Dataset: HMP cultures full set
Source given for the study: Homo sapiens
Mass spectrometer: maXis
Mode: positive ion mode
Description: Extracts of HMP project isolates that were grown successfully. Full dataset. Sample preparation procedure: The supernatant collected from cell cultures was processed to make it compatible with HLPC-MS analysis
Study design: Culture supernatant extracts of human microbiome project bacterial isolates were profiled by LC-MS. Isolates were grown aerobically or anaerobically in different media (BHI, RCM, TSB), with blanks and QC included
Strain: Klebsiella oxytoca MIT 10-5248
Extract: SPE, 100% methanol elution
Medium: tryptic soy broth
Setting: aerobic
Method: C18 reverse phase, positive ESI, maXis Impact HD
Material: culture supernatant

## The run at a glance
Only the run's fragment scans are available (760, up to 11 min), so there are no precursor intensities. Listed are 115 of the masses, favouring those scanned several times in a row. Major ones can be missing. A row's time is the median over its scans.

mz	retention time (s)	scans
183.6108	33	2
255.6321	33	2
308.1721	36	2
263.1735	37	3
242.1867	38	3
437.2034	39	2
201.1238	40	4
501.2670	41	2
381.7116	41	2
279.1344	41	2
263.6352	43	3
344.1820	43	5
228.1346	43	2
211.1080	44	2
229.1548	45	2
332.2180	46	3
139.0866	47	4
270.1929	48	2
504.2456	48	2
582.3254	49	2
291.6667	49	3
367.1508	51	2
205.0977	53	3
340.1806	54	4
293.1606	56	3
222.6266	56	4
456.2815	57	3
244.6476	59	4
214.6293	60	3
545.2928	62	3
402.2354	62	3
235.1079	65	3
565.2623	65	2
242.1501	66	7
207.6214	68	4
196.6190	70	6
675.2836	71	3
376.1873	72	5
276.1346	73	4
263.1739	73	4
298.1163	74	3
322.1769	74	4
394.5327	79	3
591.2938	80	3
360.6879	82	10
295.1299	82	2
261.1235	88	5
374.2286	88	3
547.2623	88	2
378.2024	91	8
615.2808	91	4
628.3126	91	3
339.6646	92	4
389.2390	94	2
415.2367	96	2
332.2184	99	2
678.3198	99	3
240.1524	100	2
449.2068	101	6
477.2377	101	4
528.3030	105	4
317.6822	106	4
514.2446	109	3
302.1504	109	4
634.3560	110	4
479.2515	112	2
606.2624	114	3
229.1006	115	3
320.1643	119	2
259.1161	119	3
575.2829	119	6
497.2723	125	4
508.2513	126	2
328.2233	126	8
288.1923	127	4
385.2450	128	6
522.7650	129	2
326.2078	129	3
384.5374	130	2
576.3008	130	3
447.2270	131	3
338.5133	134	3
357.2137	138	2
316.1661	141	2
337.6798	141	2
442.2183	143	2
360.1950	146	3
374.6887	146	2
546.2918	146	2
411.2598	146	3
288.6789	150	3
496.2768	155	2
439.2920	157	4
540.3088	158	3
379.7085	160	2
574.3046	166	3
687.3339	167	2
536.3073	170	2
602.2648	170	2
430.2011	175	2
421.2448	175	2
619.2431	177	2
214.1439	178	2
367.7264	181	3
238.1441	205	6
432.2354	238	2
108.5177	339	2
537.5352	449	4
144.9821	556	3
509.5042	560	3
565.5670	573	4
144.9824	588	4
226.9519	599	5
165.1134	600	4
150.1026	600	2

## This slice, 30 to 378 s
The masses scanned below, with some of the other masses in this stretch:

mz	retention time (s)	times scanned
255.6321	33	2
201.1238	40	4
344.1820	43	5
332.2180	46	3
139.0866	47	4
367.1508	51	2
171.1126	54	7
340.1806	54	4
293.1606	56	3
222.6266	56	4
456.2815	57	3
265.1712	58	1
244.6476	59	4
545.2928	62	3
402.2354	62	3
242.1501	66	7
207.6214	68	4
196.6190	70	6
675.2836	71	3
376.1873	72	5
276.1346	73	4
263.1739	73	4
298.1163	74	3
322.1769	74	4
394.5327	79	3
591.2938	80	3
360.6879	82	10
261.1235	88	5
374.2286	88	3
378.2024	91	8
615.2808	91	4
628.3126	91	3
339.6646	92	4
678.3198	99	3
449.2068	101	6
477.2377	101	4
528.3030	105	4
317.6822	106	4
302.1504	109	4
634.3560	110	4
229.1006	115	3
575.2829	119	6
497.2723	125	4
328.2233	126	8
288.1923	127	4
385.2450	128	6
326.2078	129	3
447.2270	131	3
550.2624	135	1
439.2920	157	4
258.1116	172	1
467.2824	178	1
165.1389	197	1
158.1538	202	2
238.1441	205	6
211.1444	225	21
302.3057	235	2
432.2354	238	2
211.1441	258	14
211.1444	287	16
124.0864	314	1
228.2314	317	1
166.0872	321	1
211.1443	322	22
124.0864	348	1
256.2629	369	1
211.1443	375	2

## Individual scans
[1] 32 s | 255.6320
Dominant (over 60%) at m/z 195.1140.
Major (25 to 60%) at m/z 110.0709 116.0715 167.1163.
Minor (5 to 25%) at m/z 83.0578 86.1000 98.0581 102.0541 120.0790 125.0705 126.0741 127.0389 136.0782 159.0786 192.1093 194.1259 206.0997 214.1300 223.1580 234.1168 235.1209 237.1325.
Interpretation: No confident match or formula.

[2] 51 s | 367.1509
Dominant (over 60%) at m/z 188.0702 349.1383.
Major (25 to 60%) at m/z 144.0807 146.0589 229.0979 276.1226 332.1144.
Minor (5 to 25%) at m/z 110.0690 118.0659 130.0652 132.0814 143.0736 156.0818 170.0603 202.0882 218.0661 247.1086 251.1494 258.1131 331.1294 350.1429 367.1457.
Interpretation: Likely 1-beta-D-Glucopyranosyl-L-tryptophan, NC(Cc1cn(C2OC(CO)C(O)C(O)C2O)c2ccccc12)C(=O)O or a close isomer (C17H22N2O7, [M+H]+). (p = 0.82).
Annotated peaks:
  118.0659: C8H8N+
  130.0652: C9H8N+
  132.0814: C9H10N+
  143.0736: C10H9N+•
  144.0807: C10H10N+
  146.0589: C9H8NO+
  170.0603: C11H8NO+
  188.0702: C11H10NO2+
  218.0661: C8H12NO6+
  229.0979: C13H13N2O2+
  247.1086: C13H15N2O3+
  258.1131: C15H16NO3+
  276.1226: C15H18NO4+ (loss of C2H5NO3)
  331.1294: C17H19N2O5+ (loss of 2 H2O)
  332.1144: C17H18NO6+ (loss of H2O + NH3)
  349.1383: C17H21N2O6+ (loss of H2O)
  367.1457: C17H23N2O7+ (precursor)

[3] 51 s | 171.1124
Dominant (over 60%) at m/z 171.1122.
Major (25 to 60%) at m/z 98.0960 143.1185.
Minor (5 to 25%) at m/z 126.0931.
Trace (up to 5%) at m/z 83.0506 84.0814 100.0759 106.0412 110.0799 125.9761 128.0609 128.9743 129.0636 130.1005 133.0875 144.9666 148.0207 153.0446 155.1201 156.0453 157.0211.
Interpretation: C8H15N2O2+; most likely C8H14N2O2 as [M+H]+. No structure assigned. A better scan would help confirm this. (p = 0.90).
Possible structures for C8H14N2O2 [M+H]+ (probability):
  2-methyl-5-propan-2-yl-2,5-dihydropyrazine-3,6-diol, CC1N=C(O)C(C(C)C)N=C1O: 0.32
  3-(2-methylpropyl)piperazine-2,5-dione, CC(C)CC1NC(=O)CNC1=O: 0.04
  not listed: 0.64
Annotated peaks:
  84.0814: C5H10N+ (loss of C3H5NO2)
  98.0960: C6H12N+ (loss of C2H3NO2)
  100.0759: C5H10NO+ (loss of C3H5NO)
  143.1185: C7H15N2O+ (loss of CO)
  171.1122: C8H15N2O2+ (precursor)

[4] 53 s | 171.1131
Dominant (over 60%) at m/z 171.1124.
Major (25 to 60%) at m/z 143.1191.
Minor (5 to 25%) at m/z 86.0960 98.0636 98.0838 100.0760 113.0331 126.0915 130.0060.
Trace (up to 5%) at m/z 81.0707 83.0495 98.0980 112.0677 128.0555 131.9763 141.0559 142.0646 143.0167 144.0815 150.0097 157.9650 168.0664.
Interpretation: C8H15N2O2+; most likely C8H14N2O2 as [M+H]+. No structure assigned.

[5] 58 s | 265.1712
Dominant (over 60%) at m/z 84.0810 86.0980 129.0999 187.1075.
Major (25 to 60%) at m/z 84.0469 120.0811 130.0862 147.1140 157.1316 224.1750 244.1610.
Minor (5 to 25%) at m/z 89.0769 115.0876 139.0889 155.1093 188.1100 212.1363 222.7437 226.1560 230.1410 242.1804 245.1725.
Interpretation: Small ions: 120.0811 C8H10N+, 84.0810 C5H10N+. Possible markers: 120.0811 (phenylalanine immonium), 84.0810 (lysine or pipecolate immonium).

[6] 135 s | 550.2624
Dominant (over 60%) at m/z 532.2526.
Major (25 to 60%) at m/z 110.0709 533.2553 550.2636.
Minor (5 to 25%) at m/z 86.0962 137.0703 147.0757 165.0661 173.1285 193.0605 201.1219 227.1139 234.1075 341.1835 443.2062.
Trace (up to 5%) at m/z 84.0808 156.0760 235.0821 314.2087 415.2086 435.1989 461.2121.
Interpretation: Mass differences fit H2O to 532.2526. Small ions: 86.0962 C5H12N+.

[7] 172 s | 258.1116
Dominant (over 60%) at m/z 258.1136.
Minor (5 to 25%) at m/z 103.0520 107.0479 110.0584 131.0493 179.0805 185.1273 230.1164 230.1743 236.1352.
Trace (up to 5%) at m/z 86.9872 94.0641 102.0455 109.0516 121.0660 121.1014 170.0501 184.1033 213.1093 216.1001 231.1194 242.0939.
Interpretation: Ion formula probably C15H16NO3+.

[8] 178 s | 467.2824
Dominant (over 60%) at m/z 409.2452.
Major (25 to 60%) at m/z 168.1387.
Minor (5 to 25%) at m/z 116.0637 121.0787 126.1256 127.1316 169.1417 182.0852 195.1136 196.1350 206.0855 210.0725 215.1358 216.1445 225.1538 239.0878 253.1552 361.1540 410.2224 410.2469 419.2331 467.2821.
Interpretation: Small ions: 168.1387 C10H18NO+.

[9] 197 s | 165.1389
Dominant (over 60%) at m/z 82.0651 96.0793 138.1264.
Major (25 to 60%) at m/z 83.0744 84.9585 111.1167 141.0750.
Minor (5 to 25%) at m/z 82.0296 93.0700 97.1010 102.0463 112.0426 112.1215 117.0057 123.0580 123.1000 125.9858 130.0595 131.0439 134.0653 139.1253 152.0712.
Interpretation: C10H17N2+; most likely C10H16N2 as [M+H]+. No structure assigned. (p = 0.81).
Possible structures for C10H16N2 [M+H]+ (probability):
  CC1CCN2CCC(C)C12C#N: 0.07
  C1=C(C2=NCCCC2)CCCN1: 0.06
  not listed: 0.87
Annotated peaks:
  82.0651: C5H8N+ (loss of C5H9N)
  93.0700: C7H9+ (loss of C3H8N2)
  96.0793: C6H10N+ (loss of C4H7N)
  97.1010: C7H13+ (loss of C3H4N2)
  111.1167: C8H15+ (loss of C2H2N2)
  138.1264: C9H16N+ (loss of HCN)

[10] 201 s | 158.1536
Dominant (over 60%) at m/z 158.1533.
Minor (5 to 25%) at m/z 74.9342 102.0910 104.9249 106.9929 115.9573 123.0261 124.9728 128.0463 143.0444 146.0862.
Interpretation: Ion formula probably C9H20NO+. A better scan would help confirm this.

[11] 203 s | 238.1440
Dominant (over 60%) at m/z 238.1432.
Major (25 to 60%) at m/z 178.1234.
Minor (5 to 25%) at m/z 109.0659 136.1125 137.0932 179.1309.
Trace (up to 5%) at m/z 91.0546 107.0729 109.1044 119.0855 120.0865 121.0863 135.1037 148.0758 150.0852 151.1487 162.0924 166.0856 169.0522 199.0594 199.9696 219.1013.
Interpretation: C13H20NO3+; most likely C13H19NO3 as [M+H]+. No structure assigned. (p = 0.82).
Annotated peaks:
  119.0855: C9H11+
  121.0863: C5H13O3+
  136.1125: C9H14N+
  148.0758: C9H10NO+ (loss of C4H10O2)
  178.1234: C11H16NO+ (loss of C2H4O2)
  179.1309: C11H17NO+•
  238.1432: C13H20NO3+ (precursor)

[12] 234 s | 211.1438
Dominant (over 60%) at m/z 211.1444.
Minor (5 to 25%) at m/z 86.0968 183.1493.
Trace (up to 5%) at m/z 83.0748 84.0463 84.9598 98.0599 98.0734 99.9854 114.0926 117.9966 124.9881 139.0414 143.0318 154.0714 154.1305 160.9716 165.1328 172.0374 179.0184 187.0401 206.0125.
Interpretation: C11H19N2O2+; most likely C11H18N2O2 as [M+H]+. No structure assigned. (p = 0.75).
Possible structures for C11H18N2O2 [M+H]+ (probability):
  Cyclo(proline-leucine), CC(C)CC1NC(=O)C2CCCN2C1=O: 0.08
  CCCCC1NC(=O)C2CCCN2C1=O: 0.05
  not listed: 0.87
Annotated peaks:
  86.0968: C5H12N+
  98.0599: C5H8NO+
  183.1493: C10H19N2O+ (loss of CO)
  211.1444: C11H19N2O2+ (precursor)

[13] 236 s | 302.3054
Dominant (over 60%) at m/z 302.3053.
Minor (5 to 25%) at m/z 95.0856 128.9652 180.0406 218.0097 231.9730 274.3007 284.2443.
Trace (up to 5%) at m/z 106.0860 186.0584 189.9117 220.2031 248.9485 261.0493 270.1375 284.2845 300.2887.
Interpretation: Ion formula probably C18H40NO2+.

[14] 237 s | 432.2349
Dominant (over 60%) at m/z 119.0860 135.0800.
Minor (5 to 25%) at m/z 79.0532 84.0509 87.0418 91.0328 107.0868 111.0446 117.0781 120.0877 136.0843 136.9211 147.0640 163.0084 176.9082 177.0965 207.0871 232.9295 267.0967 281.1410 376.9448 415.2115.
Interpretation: Composition C24H34NO6+; not identified further. A better scan would help confirm this. (p = 0.92).
Annotated peaks:
  79.0532: C6H7+
  111.0446: C6H7O2+
  119.0860: C9H11+
  135.0800: C9H11O+
  147.0640: C6H11O4+
  207.0871: C8H15O6+
  281.1410: C18H19NO2+•
  415.2115: C24H31O6+ (loss of NH3)

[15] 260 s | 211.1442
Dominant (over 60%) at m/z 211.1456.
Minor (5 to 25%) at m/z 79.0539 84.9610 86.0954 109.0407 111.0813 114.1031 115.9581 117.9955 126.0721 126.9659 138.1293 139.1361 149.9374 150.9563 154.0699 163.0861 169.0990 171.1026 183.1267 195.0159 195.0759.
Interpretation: Small ions: 111.0813 C7H11O+, 86.0954 C5H12N+, 79.0539 C6H7+. Possible markers: 86.0954 (leucine or isoleucine immonium).

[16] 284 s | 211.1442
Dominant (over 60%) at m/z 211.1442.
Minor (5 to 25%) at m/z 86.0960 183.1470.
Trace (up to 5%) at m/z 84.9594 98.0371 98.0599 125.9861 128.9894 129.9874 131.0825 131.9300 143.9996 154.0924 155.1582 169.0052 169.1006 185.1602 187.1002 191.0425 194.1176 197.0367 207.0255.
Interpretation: C11H19N2O2+; most likely C11H18N2O2 as [M+H]+. No structure assigned.

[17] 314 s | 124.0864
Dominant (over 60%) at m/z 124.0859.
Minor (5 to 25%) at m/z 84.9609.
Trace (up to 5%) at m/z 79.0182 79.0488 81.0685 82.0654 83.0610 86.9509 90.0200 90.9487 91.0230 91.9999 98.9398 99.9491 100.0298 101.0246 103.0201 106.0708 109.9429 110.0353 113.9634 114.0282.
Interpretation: Composition C6H10N3+; not identified further. A better scan would help confirm this.

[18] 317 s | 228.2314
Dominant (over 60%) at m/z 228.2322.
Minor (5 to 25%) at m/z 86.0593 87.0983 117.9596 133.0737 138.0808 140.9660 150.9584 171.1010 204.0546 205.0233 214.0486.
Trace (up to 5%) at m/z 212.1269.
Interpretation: Ion formula probably C14H30NO+. A better scan would help confirm this.

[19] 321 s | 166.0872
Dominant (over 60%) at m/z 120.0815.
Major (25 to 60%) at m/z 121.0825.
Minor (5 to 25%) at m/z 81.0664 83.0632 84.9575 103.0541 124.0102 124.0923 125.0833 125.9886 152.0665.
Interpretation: C9H12NO2+; most likely C9H11NO2 as [M+H]+. No structure assigned.

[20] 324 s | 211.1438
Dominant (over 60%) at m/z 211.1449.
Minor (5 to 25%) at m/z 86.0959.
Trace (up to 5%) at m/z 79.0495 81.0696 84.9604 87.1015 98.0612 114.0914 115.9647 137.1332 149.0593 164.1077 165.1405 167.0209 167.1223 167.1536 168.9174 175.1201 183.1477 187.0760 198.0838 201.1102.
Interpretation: C11H19N2O2+; most likely C11H18N2O2 as [M+H]+. No structure assigned. (p = 0.89).
Annotated peaks:
  81.0696: C6H9+
  86.0959: C5H12N+
  114.0914: C6H12NO+ (loss of C5H7NO)
  137.1332: C10H17+ (loss of CH2N2O2)
  164.1077: C10H14NO+ (loss of CH5NO)
  167.1536: C10H19N2+ (loss of CO2)
  183.1477: C10H19N2O+ (loss of CO)
  211.1449: C11H19N2O2+ (precursor)

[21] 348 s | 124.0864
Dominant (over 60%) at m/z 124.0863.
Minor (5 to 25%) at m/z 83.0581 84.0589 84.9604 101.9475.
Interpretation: Composition C6H10N3+; not identified further. A better scan would help confirm this.

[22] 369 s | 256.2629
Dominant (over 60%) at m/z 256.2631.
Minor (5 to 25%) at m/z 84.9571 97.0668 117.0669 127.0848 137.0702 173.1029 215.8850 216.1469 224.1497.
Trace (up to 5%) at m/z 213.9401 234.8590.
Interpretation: Ion formula probably C16H34NO+.

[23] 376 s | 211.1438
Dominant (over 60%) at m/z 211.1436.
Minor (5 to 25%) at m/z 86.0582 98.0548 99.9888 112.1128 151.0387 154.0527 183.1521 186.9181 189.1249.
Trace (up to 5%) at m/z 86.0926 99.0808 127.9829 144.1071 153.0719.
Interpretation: Ion formula probably C11H19N2O2+.

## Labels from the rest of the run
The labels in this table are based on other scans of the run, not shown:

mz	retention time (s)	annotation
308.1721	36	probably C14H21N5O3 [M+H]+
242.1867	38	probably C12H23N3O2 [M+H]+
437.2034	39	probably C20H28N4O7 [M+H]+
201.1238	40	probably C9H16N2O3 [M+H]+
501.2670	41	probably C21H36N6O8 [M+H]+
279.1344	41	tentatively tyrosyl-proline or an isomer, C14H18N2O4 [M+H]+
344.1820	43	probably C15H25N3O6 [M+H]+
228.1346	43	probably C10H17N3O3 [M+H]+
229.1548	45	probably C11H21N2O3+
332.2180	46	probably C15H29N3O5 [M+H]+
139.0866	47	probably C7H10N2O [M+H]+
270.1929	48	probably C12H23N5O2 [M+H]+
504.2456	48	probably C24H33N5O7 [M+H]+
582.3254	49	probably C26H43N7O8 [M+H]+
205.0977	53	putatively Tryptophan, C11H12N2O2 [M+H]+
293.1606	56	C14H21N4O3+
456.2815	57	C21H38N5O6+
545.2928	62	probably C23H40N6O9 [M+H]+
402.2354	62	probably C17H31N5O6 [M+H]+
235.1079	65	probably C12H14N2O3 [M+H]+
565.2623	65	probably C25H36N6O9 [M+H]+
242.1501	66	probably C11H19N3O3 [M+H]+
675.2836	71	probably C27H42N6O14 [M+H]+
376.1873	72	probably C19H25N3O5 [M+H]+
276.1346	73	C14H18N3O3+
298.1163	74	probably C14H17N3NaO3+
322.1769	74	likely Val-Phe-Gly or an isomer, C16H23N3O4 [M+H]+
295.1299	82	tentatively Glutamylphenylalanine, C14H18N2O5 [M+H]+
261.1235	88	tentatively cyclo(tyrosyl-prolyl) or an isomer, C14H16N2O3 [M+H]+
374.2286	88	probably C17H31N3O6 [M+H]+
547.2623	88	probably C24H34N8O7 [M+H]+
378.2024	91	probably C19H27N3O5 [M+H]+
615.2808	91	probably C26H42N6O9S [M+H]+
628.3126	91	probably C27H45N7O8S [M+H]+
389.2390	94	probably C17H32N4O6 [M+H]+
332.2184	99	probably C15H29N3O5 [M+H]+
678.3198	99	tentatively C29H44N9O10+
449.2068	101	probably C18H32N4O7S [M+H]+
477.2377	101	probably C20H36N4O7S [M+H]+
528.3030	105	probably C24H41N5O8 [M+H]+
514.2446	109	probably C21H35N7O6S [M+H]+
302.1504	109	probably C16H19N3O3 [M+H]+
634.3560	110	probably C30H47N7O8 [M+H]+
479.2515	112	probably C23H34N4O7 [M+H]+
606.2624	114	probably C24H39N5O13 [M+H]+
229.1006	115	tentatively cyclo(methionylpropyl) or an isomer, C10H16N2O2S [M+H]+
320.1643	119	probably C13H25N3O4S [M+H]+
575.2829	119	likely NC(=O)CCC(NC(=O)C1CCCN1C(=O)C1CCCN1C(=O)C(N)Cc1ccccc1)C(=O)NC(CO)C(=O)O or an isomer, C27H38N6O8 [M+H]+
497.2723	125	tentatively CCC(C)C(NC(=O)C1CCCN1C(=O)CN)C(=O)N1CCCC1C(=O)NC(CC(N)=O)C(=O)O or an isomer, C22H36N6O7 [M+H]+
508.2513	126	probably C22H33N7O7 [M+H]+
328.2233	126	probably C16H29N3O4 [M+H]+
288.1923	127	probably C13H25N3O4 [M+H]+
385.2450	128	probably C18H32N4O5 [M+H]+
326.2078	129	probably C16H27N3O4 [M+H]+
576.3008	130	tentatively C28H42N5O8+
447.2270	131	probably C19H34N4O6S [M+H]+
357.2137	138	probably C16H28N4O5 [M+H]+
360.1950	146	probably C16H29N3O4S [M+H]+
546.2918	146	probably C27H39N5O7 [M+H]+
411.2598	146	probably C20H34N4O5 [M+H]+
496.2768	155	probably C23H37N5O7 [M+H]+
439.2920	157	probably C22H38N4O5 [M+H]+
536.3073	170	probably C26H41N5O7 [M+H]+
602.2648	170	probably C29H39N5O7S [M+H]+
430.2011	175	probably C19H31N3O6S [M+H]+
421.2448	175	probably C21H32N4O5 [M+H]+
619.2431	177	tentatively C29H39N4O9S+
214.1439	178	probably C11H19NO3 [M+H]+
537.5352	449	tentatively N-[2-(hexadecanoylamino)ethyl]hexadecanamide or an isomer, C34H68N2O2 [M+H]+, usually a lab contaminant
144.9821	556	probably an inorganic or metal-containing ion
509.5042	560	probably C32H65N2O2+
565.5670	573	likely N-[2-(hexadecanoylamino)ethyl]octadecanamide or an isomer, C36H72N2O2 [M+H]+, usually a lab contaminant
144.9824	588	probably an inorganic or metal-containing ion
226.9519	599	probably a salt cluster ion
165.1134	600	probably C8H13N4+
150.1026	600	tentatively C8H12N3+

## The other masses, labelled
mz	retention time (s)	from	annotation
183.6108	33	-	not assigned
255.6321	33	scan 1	not assigned
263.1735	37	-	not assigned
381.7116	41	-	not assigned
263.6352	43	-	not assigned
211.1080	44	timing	probably [M+H-NH3]+ of the molecule that gives 228.1346 (C10H17N3O3)
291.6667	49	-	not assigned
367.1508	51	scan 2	likely 1-beta-D-Glucopyranosyl-L-tryptophan or an isomer, C17H22N2O7 [M+H]+
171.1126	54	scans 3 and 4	probably C8H14N2O2 [M+H]+
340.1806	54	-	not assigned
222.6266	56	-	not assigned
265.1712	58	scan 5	not assigned
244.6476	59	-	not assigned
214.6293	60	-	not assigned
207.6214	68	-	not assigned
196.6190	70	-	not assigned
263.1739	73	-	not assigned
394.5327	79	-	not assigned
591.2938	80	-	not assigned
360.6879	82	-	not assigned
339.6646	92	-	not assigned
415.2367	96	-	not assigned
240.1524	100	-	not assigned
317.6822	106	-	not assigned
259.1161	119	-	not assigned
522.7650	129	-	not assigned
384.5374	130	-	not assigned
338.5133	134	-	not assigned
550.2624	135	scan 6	not assigned
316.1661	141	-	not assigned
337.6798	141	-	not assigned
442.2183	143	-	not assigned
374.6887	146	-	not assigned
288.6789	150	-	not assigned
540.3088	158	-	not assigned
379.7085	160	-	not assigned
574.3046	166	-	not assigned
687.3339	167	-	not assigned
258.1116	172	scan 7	tentatively C15H16NO3+
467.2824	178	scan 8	not assigned
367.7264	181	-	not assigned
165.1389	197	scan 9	probably C10H16N2 [M+H]+
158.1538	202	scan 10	tentatively C9H20NO+
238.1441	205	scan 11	probably C13H19NO3 [M+H]+
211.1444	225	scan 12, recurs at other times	probably C11H18N2O2 [M+H]+ (perhaps background, or a peak's tail)
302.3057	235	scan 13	tentatively C18H40NO2+
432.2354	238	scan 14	probably C24H34NO6+
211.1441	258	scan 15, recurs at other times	not assigned (perhaps background, or a peak's tail)
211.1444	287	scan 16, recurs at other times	probably C11H18N2O2 [M+H]+ (perhaps background, or a peak's tail)
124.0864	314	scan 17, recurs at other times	probably C6H10N3+ (perhaps background, or a peak's tail)
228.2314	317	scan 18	tentatively C14H30NO+
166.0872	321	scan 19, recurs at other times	probably C9H11NO2 [M+H]+ (perhaps background, or a peak's tail)
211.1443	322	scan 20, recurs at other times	probably C11H18N2O2 [M+H]+ (perhaps background, or a peak's tail)
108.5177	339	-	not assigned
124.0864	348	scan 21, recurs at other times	probably C6H10N3+ (perhaps background, or a peak's tail)
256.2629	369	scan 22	tentatively C16H34NO+
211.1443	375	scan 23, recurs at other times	tentatively C11H19N2O2+ (perhaps background, or a peak's tail)

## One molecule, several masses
- At 43 s, 2 masses probably come from one molecule, C10H17N3O3: 228.1346 [M+H]+ and 211.1080 [M+H-NH3]+.